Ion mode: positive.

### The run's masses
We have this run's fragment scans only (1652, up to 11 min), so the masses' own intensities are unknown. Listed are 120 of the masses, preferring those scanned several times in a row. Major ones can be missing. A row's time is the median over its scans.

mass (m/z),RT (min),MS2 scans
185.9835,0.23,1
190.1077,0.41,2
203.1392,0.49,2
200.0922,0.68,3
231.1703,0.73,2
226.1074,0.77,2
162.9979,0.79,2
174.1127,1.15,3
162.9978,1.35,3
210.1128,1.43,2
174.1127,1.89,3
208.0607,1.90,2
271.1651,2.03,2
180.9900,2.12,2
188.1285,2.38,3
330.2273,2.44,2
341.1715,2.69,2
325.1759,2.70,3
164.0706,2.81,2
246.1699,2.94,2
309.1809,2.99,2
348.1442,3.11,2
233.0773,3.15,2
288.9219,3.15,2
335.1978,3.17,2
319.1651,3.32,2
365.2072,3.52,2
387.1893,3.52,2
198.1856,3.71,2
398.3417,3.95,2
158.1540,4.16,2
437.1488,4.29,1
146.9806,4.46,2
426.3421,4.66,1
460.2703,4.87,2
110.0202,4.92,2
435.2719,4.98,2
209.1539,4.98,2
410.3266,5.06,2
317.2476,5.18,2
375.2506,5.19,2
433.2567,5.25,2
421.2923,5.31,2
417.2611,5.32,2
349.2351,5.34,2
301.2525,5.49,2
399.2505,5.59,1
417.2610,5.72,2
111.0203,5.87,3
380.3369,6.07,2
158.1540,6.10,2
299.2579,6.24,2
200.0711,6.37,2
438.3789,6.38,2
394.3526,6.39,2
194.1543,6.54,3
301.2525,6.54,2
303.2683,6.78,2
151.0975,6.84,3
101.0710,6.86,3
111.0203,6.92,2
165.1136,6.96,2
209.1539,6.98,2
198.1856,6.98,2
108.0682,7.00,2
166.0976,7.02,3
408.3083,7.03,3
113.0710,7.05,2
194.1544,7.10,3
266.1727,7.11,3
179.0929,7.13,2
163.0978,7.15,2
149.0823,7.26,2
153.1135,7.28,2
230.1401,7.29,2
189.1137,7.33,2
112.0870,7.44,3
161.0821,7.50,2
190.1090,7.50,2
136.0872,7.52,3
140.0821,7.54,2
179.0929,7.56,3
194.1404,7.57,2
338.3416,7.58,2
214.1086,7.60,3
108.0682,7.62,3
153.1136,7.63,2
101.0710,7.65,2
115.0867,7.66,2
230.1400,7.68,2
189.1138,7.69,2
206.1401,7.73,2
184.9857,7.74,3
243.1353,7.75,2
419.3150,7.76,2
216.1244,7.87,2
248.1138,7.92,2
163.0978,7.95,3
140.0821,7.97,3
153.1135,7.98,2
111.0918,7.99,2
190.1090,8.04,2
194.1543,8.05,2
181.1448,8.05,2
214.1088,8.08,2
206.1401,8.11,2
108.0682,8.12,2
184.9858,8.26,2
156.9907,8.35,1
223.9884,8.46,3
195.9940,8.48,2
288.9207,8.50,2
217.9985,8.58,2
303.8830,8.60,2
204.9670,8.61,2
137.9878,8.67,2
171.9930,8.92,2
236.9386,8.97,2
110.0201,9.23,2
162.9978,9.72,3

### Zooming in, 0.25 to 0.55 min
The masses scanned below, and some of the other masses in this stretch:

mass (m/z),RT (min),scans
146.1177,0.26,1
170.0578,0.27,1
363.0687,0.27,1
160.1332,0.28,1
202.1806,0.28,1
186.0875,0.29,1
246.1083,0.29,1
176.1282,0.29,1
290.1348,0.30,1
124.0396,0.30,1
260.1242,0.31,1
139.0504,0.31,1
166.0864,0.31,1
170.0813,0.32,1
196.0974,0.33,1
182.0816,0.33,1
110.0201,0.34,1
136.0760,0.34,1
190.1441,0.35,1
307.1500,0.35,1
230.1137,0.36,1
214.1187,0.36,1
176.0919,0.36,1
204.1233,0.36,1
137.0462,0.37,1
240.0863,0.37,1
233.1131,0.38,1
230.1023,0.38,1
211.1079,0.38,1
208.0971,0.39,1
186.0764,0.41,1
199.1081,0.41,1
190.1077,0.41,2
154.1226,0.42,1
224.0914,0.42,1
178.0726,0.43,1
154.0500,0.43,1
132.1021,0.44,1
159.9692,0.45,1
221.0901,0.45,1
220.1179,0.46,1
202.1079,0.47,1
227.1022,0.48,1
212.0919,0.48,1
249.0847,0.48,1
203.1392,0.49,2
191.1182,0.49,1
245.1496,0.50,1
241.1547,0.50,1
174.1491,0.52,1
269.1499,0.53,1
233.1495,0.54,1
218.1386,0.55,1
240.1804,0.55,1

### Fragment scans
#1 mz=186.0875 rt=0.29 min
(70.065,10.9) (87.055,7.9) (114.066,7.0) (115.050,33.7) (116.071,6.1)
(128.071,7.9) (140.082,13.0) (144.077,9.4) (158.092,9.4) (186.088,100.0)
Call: Tentative composition C7H12N3O3+.
Peaks:
  70.065: C4H8N+
  87.055: C3H7N2O+ (C4H5NO2 lost)
  114.066: C4H8N3O+ (C3H4O2 lost)
  115.050: C4H7N2O2+ (C3H5NO lost)
  116.071: C5H10NO2+ (C2H2N2O lost)
  128.071: C6H10NO2+ (CH2N2O lost)
  140.082: C6H10N3O+ (CH2O2 lost)
  144.077: C5H10N3O2+ (C2H2O lost)
  158.092: C6H12N3O2+ (CO lost)
  186.088: C7H12N3O3+ precursor

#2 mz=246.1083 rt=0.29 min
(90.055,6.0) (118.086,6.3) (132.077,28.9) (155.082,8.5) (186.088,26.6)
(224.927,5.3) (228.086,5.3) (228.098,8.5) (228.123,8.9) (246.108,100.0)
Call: Ion formula C9H16N3O5+; adduct and structure open.
Peaks:
  90.055: C3H8NO2+
  118.086: C5H12NO2+
  132.077: C4H10N3O2+
  155.082: C7H11N2O2+ (C2H5NO3 lost)
  186.088: C7H12N3O3+ (C2H4O2 lost)
  228.098: C9H14N3O4+ (H2O lost)
  246.108: C9H16N3O5+ precursor

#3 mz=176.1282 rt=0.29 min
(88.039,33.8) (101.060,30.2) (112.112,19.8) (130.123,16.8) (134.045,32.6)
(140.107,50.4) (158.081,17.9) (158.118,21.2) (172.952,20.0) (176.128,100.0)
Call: C8H18NO3+; most likely C8H17NO3 as [M+H]+. No structure assigned.
Peaks:
  88.039: C3H6NO2+ (C5H12O lost)
  101.060: C5H9O2+ (C3H9NO lost)
  112.112: C7H14N+ (CH2O2 + H2O lost)
  130.123: C7H16NO+ (CH2O2 lost)
  140.107: C8H14NO+ (2 H2O lost)
  158.118: C8H16NO2+ (H2O lost)
  176.128: C8H18NO3+ precursor
Candidates for C8H17NO3 [M+H]+, with the chance of each:
  33% 5-(2-hydroxypropylamino)pentanoic acid, CC(O)CNCCCCC(=O)O
  6% 5-(1-hydroxypropan-2-ylamino)pentanoic acid, CC(CO)NCCCCC(=O)O
  61% none of these

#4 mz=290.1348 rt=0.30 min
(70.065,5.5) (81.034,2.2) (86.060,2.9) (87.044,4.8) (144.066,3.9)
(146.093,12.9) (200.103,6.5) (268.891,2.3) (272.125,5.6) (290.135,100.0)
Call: Ion formula C11H20N3O6+; adduct and structure open.
Peaks:
  70.065: C4H8N+
  81.034: C5H5O+
  86.060: C4H8NO+
  87.044: C4H7O2+
  144.066: C6H10NO3+
  146.093: C5H12N3O2+
  200.103: C8H14N3O3+ (C3H6O3 lost)
  272.125: C11H18N3O5+ (H2O lost)
  290.135: C11H20N3O6+ precursor

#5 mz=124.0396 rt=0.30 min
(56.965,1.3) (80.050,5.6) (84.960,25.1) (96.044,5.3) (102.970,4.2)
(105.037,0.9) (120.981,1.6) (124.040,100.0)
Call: Likely nicotinic acid, O=C(O)c1cccnc1 (C6H5NO2, [M+H]+).

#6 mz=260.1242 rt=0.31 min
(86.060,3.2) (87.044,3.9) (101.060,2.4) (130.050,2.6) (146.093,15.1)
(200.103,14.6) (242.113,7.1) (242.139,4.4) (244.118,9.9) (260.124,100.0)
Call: Tentative composition C10H18N3O5+.
Peaks:
  86.060: C4H8NO+
  87.044: C4H7O2+
  101.060: C5H9O2+
  130.050: C5H8NO3+
  146.093: C5H12N3O2+
  200.103: C8H14N3O3+ (C2H4O2 lost)
  242.113: C10H16N3O4+ (H2O lost)
  260.124: C10H18N3O5+ precursor

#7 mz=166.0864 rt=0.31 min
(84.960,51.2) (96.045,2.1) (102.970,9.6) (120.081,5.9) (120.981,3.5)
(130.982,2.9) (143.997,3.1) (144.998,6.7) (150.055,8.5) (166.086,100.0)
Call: Ion formula C9H12NO2+; adduct and structure open.

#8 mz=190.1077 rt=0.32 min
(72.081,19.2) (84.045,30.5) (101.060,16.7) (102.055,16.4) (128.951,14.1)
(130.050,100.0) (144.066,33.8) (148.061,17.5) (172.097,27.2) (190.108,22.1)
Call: Ion formula C8H16NO4+; adduct and structure open. Likely class: Carboxylic acids and derivatives.
Peaks:
  72.081: C4H10N+
  84.045: C4H6NO+
  101.060: C5H9O2+ (C3H7NO2 lost)
  102.055: C4H8NO2+ (C4H8O2 lost)
  130.050: C5H8NO3+ (C3H8O lost)
  144.066: C6H10NO3+ (C2H6O lost)
  148.061: C5H10NO4+ (C3H6 lost)
  172.097: C8H14NO3+ (H2O lost)
  190.108: C8H16NO4+ precursor

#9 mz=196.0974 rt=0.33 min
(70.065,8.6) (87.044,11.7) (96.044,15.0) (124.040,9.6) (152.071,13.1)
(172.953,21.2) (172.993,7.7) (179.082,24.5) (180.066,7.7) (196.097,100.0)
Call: Tentative composition C10H14NO3+. A better scan would help confirm this.
Peaks:
  70.065: C4H8N+
  87.044: C4H7O2+
  96.044: C5H6NO+
  124.040: C6H6NO2+ (C4H8O lost)
  152.071: C8H10NO2+ (C2H4O lost)
  180.066: C9H10NO3+ (CH4 lost)
  196.097: C10H14NO3+ precursor

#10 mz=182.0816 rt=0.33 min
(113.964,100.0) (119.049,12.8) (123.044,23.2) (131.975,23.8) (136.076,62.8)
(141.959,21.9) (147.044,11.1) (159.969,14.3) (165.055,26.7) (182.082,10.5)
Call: Ion formula C9H12NO3+; adduct and structure open. Some main peaks are unassigned, so the spectrum may be mixed.

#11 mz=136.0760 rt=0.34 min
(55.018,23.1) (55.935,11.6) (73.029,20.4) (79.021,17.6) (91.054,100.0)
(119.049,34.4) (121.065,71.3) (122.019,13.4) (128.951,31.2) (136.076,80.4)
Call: Ion formula C8H10NO+; adduct and structure open. May be an in-source fragment.
Peaks:
  55.018: C3H3O+ (C5H7N lost)
  91.054: C7H7+ (CH3NO lost)
  119.049: C8H7O+ (NH3 lost)
  136.076: C8H10NO+ precursor

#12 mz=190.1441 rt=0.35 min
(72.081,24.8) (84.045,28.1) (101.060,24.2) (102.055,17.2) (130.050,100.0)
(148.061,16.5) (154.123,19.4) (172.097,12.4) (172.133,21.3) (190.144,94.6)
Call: C9H20NO3+; most likely C9H19NO3 as [M+H]+. No structure assigned.
Peaks:
  72.081: C4H10N+
  84.045: C4H6NO+
  101.060: C5H9O2+ (C4H11NO lost)
  102.055: C4H8NO2+ (C5H12O lost)
  154.123: C9H16NO+ (2 H2O lost)
  172.133: C9H18NO2+ (H2O lost)
  190.144: C9H20NO3+ precursor

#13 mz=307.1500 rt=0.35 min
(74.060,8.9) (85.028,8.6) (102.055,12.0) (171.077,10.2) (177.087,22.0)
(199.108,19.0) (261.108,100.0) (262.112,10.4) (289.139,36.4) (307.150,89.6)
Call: Tentative composition C12H23N2O7+.
Peaks:
  74.060: C3H8NO+
  85.028: C4H5O2+
  102.055: C4H8NO2+
  171.077: C7H11N2O3+
  177.087: C6H13N2O4+
  199.108: C9H15N2O3+
  261.108: C10H17N2O6+ (C2H6O lost)
  289.139: C12H21N2O6+ (H2O lost)
  307.150: C12H23N2O7+ precursor

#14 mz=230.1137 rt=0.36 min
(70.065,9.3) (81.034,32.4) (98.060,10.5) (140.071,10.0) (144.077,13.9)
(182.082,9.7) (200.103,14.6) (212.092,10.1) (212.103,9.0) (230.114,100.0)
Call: Ion formula C9H16N3O4+; adduct and structure open.
Peaks:
  70.065: C4H8N+
  81.034: C5H5O+
  98.060: C5H8NO+
  140.071: C7H10NO2+ (C2H6N2O2 lost)
  144.077: C5H10N3O2+ (C4H6O2 lost)
  200.103: C8H14N3O3+ (CH2O lost)
  212.103: C9H14N3O3+ (H2O lost)
  230.114: C9H16N3O4+ precursor

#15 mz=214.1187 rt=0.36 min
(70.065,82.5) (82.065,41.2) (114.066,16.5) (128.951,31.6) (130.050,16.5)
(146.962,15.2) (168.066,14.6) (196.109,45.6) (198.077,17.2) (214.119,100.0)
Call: Ion formula C9H16N3O3+; adduct and structure open.
Peaks:
  70.065: C4H8N+
  82.065: C5H8N+
  114.066: C4H8N3O+
  130.050: C5H8NO3+ (C4H8N2 lost)
  168.066: C8H10NO3+ (CH6N2 lost)
  196.109: C9H14N3O2+ (H2O lost)
  214.119: C9H16N3O3+ precursor

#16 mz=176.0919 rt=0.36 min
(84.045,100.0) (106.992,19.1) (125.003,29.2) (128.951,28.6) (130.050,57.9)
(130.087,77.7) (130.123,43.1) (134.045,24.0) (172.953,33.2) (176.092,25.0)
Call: C7H14NO4+; most likely C7H13NO4 as [M+H]+. No structure assigned. Likely class: Carboxylic acids and derivatives.
Peaks:
  84.045: C4H6NO+ (C3H8O3 lost)
  130.050: C5H8NO3+ (C2H6O lost)
  130.087: C6H12NO2+ (CH2O2 lost)
  134.045: C4H8NO4+ (C3H6 lost)
  176.092: C7H14NO4+ precursor
Candidates for C7H13NO4 [M+H]+, with the chance of each:
  48% Poly(gamma-ethyl L-glutamate), CCOC(=O)CCC(N)C(=O)O
  52% none of these

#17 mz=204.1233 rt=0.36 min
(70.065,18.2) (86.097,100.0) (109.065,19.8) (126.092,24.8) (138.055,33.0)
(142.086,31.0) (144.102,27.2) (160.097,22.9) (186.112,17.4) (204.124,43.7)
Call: Ion formula C9H18NO4+; adduct and structure open.
Peaks:
  70.065: C4H8N+
  86.097: C5H12N+
  109.065: C7H9O+
  126.092: C7H12NO+ (C2H6O3 lost)
  138.055: C7H8NO2+
  142.086: C7H12NO2+ (C2H6O2 lost)
  144.102: C7H14NO2+ (C2H4O2 lost)
  160.097: C7H14NO3+ (C2H4O lost)
  186.112: C9H16NO3+ (H2O lost)
  204.124: C9H18NO4+ precursor

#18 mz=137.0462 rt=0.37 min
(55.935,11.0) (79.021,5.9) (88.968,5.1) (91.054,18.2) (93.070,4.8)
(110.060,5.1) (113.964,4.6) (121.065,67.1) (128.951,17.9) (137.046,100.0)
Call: Tentative composition C5H5N4O+.

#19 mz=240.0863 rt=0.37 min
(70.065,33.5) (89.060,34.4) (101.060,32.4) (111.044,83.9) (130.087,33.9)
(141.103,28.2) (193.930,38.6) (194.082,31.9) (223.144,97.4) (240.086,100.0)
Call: Ion formula C11H14NO5+; adduct and structure open. A better scan would help confirm this.

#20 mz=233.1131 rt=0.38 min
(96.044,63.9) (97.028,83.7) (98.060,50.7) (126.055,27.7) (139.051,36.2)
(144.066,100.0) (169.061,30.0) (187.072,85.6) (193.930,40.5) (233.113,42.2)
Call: C9H17N2O5+; most likely C9H16N2O5 as [M+H]+. No structure assigned.
Peaks:
  96.044: C5H6NO+
  97.028: C5H5O2+
  98.060: C5H8NO+
  126.055: C6H8NO2+
  139.051: C6H7N2O2+
  144.066: C6H10NO3+ (C3H7NO2 lost)
  169.061: C7H9N2O3+
  187.072: C7H11N2O4+ (C2H6O lost)
  233.113: C9H17N2O5+ precursor

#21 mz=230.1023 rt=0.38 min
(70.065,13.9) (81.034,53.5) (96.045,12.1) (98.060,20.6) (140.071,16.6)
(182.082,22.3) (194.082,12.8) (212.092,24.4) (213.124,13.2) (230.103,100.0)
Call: Ion formula C10H16NO5+; adduct and structure open.
Peaks:
  70.065: C4H8N+
  81.034: C5H5O+
  96.045: C5H6NO+
  98.060: C5H8NO+
  140.071: C7H10NO2+ (C3H6O3 lost)
  182.082: C9H12NO3+ (CH4O2 lost)
  194.082: C10H12NO3+ (2 H2O lost)
  212.092: C10H14NO4+ (H2O lost)
  230.103: C10H16NO5+ precursor

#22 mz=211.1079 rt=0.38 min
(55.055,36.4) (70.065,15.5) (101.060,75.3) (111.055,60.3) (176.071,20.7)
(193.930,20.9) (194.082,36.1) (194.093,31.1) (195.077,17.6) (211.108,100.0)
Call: Tentative composition C10H15N2O3+.
Peaks:
  55.055: C4H7+
  70.065: C4H8N+
  101.060: C5H9O2+
  111.055: C5H7N2O+
  176.071: C10H10NO2+ (H2O + NH3 lost)
  194.082: C10H12NO3+ (NH3 lost)
  195.077: C9H11N2O3+ (CH4 lost)
  211.108: C10H15N2O3+ precursor

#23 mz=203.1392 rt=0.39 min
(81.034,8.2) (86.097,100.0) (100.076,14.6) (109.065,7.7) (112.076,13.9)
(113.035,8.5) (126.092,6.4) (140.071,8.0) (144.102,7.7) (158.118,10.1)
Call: Ion formula C9H19N2O3+; adduct and structure open.
Peaks:
  81.034: C5H5O+
  86.097: C5H12N+
  100.076: C5H10NO+
  109.065: C7H9O+
  112.076: C6H10NO+ (C3H9NO2 lost)
  126.092: C7H12NO+ (C2H7NO2 lost)
  140.071: C7H10NO2+
  144.102: C7H14NO2+ (C2H5NO lost)
  158.118: C8H16NO2+ (CH3NO lost)

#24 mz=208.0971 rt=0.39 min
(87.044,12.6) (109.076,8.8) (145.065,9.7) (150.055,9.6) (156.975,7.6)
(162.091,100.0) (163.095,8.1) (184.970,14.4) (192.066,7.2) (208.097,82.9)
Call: C11H14NO3+; most likely C11H13NO3 as [M+H]+. No structure assigned. Likely class: Tetrahydroisoquinolines.
Peaks:
  87.044: C4H7O2+
  145.065: C10H9O+ (CH5NO2 lost)
  150.055: C8H8NO2+ (C3H6O lost)
  162.091: C10H12NO+ (CH2O2 lost)
  192.066: C10H10NO3+ (CH4 lost)
  208.097: C11H14NO3+ precursor

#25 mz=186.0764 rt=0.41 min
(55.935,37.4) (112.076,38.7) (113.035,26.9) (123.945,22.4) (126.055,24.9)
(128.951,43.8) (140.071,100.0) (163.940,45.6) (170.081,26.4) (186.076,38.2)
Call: Ion formula C8H12NO4+; adduct and structure open. A better scan would help confirm this.

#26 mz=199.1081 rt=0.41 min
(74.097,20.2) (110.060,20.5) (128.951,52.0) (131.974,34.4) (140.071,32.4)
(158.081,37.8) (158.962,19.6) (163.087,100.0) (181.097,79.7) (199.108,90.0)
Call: Tentative composition C9H15N2O3+.
Peaks:
  74.097: C4H12N+
  110.060: C6H8NO+ (C3H7NO2 lost)
  140.071: C7H10NO2+ (C2H5NO lost)
  158.081: C7H12NO3+ (C2H3N lost)
  163.087: C9H11N2O+ (2 H2O lost)
  181.097: C9H13N2O2+ (H2O lost)
  199.108: C9H15N2O3+ precursor

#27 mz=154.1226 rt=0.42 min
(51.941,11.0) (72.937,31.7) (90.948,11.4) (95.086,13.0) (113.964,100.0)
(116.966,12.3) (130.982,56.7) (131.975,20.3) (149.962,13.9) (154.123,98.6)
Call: Reads as inorganic or metal-containing ion.

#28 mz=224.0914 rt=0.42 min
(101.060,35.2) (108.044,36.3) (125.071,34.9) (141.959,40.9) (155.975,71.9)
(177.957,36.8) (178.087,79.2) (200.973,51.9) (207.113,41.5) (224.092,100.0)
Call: Tentative composition C11H14NO4+.

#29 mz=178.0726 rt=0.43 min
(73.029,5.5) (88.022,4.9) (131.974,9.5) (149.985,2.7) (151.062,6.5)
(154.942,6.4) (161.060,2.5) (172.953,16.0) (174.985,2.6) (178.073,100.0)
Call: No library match. Formula: undetermined. Mass differences fit HCN to 151.062. Small ions: 151.062 C6H7N4O+, 73.029 C3H5O2+.

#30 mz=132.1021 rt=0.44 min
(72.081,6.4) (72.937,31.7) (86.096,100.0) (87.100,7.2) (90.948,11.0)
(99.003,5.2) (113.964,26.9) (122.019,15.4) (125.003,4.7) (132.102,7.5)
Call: C6H14NO2+; most likely C6H13NO2 as [M+H]+. No structure assigned. Likely class: Carboxylic acids and derivatives.
Peaks:
  72.081: C4H10N+ (C2H4O2 lost)
  86.096: C5H12N+ (CH2O2 lost)
  132.102: C6H14NO2+ precursor
Candidates for C6H13NO2 [M+H]+, with the chance of each:
  29% Leucine, CC(C)CC(N)C(=O)O
  12% Isoleucine, CCC(C)C(N)C(=O)O
  5% Norleucine, CCCCC(N)C(=O)O
  54% none of these

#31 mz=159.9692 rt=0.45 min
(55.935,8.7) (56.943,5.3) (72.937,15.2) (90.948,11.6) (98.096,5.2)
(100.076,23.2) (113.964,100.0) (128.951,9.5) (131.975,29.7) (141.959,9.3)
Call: Reads as inorganic or metal-containing ion.

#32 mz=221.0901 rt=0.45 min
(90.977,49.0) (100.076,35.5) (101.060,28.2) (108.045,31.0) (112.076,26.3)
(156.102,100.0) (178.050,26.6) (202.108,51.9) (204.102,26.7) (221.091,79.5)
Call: Tentative composition C9H14N2NaO3+. Another ion of the same compound would help confirm this.
Peaks:
  100.076: C5H10NO+
  101.060: C5H9O2+
  108.045: C6H6NO+
  112.076: C6H10NO+
  156.102: C8H14NO2+ (CNNaO lost)
  221.091: C9H14N2NaO3+ precursor

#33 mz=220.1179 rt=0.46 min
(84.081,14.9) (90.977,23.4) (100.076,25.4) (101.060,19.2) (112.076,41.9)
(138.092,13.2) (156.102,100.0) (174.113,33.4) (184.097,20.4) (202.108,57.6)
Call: C9H18NO5+; most likely C9H17NO5 as [M+H]+. No structure assigned.
Peaks:
  84.081: C5H10N+
  100.076: C5H10NO+
  101.060: C5H9O2+
  112.076: C6H10NO+
  138.092: C8H12NO+
  156.102: C8H14NO2+ (CH2O2 + H2O lost)
  174.113: C8H16NO3+ (CH2O2 lost)
  184.097: C9H14NO3+ (2 H2O lost)
  202.108: C9H16NO4+ (H2O lost)

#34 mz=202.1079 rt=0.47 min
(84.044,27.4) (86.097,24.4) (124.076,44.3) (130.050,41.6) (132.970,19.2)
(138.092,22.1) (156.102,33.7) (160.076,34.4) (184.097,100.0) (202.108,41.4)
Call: Tentative composition C9H16NO4+. A better scan would help confirm this.
Peaks:
  84.044: C4H6NO+
  86.097: C5H12N+
  124.076: C7H10NO+ (C2H6O3 lost)
  130.050: C5H8NO3+ (C4H8O lost)
  138.092: C8H12NO+ (CH2O2 + H2O lost)
  156.102: C8H14NO2+ (CH2O2 lost)
  184.097: C9H14NO3+ (H2O lost)
  202.108: C9H16NO4+ precursor

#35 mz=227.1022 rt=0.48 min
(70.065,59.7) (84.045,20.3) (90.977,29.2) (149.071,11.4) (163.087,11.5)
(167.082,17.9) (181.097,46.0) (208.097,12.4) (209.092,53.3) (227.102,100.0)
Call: C10H15N2O4+; most likely C10H14N2O4 as [M+H]+. No structure assigned. Likely class: Carboxylic acids and derivatives.
Peaks:
  70.065: C4H8N+
  84.045: C4H6NO+
  149.071: C8H9N2O+ (C2H6O3 lost)
  163.087: C9H11N2O+ (CH2O2 + H2O lost)
  167.082: C8H11N2O2+ (C2H4O2 lost)
  181.097: C9H13N2O2+ (CH2O2 lost)
  209.092: C10H13N2O3+ (H2O lost)
  227.102: C10H15N2O4+ precursor
Candidates for C10H14N2O4 [M+H]+, with the chance of each:
  18% Cyclo(Pro-Glu), O=C(O)CCC1NC(=O)C2CCCN2C1=O
  82% none of these

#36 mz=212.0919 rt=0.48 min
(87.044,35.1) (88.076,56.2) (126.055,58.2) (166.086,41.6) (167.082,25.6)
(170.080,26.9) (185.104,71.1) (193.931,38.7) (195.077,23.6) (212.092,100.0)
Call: Tentative composition C10H14NO4+.
Peaks:
  87.044: C4H7O2+
  88.076: C4H10NO+
  126.055: C6H8NO2+ (C4H6O2 lost)
  166.086: C9H12NO2+ (CH2O2 lost)
  212.092: C10H14NO4+ precursor

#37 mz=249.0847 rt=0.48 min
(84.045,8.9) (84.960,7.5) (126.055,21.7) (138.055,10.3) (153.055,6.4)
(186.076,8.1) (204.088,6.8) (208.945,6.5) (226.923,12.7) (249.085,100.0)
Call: Comes out with scan 35, and together they fit one molecule, C10H14N2O4, as [M+H]+ there and [M+Na]+ here. That would make the ion C10H14N2NaO4+.
Peaks:
  84.045: C4H6NO+
  126.055: C6H8NO2+
  138.055: C7H8NO2+
  153.055: C8H9O3+ (C2H5N2NaO lost)
  186.076: C8H12NO4+ (C2H2NNa lost)
  204.088: C9H13N2NaO2+•
  249.085: C10H14N2NaO4+ precursor

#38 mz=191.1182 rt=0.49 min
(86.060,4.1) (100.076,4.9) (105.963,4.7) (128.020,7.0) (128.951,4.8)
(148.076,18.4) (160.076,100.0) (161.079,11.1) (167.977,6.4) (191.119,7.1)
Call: Likely N-Methylserotonin, CNCCc1c[nH]c2ccc(O)cc12 (C11H14N2O, [M+H]+). Likely class: Indoles and derivatives.
Peaks:
  86.060: C4H8NO+
  100.076: C5H10NO+ (C6H5N lost)
  148.076: C9H10NO+ (C2H5N lost)
  160.076: C10H10NO+ (CH5N lost)
  191.119: C11H15N2O+ precursor
Candidates for C11H14N2O [M+H]+, with the chance of each:
  74% N-Methylserotonin, CNCCc1c[nH]c2ccc(O)cc12
  26% none of these

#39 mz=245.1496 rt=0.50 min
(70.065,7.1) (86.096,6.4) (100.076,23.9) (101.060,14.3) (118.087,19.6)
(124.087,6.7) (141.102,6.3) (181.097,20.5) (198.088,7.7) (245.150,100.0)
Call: C11H21N2O4+; most likely C11H20N2O4 as [M+H]+. No structure assigned.
Peaks:
  70.065: C4H8N+
  86.096: C5H12N+
  100.076: C5H10NO+
  101.060: C5H9O2+
  118.087: C5H12NO2+
  141.102: C7H13N2O+
  181.097: C9H13N2O2+
  245.150: C11H21N2O4+ precursor

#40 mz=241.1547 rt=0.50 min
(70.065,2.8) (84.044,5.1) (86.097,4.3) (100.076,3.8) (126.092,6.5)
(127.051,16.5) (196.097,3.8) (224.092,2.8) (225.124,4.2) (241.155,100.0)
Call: Tentative composition C12H21N2O3+.
Peaks:
  70.065: C4H8N+
  84.044: C4H6NO+
  86.097: C5H12N+
  100.076: C5H10NO+
  126.092: C7H12NO+
  127.051: C5H7N2O2+
  196.097: C10H14NO3+ (C2H7N lost)
  225.124: C11H17N2O3+ (CH4 lost)
  241.155: C12H21N2O3+ precursor

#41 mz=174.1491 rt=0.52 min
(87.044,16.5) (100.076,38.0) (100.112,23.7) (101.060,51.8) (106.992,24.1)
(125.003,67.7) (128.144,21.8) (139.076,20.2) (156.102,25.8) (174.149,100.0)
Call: C9H20NO2+; most likely C9H19NO2 as [M+H]+. No structure assigned.
Peaks:
  87.044: C4H7O2+ (C5H13N lost)
  100.076: C5H10NO+ (C4H10O lost)
  100.112: C6H14N+ (C3H6O2 lost)
  101.060: C5H9O2+ (C4H11N lost)
  128.144: C8H18N+ (CH2O2 lost)
  174.149: C9H20NO2+ precursor

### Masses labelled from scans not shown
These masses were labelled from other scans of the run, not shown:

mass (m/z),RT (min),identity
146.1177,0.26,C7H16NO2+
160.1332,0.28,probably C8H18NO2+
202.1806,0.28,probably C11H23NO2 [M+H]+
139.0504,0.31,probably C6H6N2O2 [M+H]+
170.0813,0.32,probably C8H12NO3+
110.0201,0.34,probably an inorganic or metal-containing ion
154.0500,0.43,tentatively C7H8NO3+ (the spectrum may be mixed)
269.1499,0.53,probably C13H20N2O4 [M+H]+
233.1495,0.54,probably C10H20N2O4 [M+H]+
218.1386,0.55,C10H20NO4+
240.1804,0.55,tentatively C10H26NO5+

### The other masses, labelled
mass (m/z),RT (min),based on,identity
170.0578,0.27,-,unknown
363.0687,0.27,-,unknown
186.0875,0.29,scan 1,tentatively C7H12N3O3+
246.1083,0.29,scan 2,C9H16N3O5+
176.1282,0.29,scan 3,probably C8H17NO3 [M+H]+
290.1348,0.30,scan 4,C11H20N3O6+
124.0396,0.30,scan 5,"likely nicotinic acid, C6H5NO2 [M+H]+"
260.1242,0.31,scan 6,tentatively C10H18N3O5+
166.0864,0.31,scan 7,probably C9H12NO2+
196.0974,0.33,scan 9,tentatively C10H14NO3+
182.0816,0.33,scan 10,probably C9H12NO3+ (the spectrum may be mixed)
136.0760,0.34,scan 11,C8H10NO+
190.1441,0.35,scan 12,probably C9H19NO3 [M+H]+
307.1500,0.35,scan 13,tentatively C12H23N2O7+
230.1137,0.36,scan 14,C9H16N3O4+
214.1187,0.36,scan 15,C9H16N3O3+
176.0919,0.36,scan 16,probably C7H13NO4 [M+H]+
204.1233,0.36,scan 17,C9H18NO4+
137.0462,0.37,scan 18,tentatively C5H5N4O+
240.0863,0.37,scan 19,probably C11H14NO5+
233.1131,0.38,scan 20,probably C9H16N2O5 [M+H]+
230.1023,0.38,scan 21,C10H16NO5+
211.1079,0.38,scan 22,tentatively C10H15N2O3+
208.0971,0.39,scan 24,probably C11H13NO3 [M+H]+
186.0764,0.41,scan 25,probably C8H12NO4+
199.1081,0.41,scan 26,tentatively C9H15N2O3+
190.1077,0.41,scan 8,C8H16NO4+
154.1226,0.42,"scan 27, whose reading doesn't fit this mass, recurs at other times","unknown (perhaps background, or a peak's tail)"
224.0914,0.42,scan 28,tentatively C11H14NO4+
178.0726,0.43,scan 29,unknown
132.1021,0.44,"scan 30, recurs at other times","probably C6H13NO2 [M+H]+ (perhaps background, or a peak's tail)"
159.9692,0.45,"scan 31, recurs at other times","probably an inorganic or metal-containing ion (perhaps background, or a peak's tail)"
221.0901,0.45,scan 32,tentatively C9H14N2NaO3+
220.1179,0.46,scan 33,probably C9H17NO5 [M+H]+
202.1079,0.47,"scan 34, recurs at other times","tentatively C9H16NO4+ (perhaps background, or a peak's tail)"
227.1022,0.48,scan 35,probably C10H14N2O4 [M+H]+
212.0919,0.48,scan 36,tentatively C10H14NO4+
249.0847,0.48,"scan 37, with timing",probably [M+Na]+ of the molecule that gives 227.1022 (C10H14N2O4)
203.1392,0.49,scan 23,C9H19N2O3+
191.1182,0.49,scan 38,"likely N-Methylserotonin, C11H14N2O [M+H]+"
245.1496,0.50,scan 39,probably C11H20N2O4 [M+H]+
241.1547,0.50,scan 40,tentatively C12H21N2O3+
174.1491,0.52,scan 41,probably C9H19NO2 [M+H]+

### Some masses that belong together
- At 0.48 min, 2 masses probably come from one molecule, C10H14N2O4: 227.1022 [M+H]+ and 249.0847 [M+Na]+.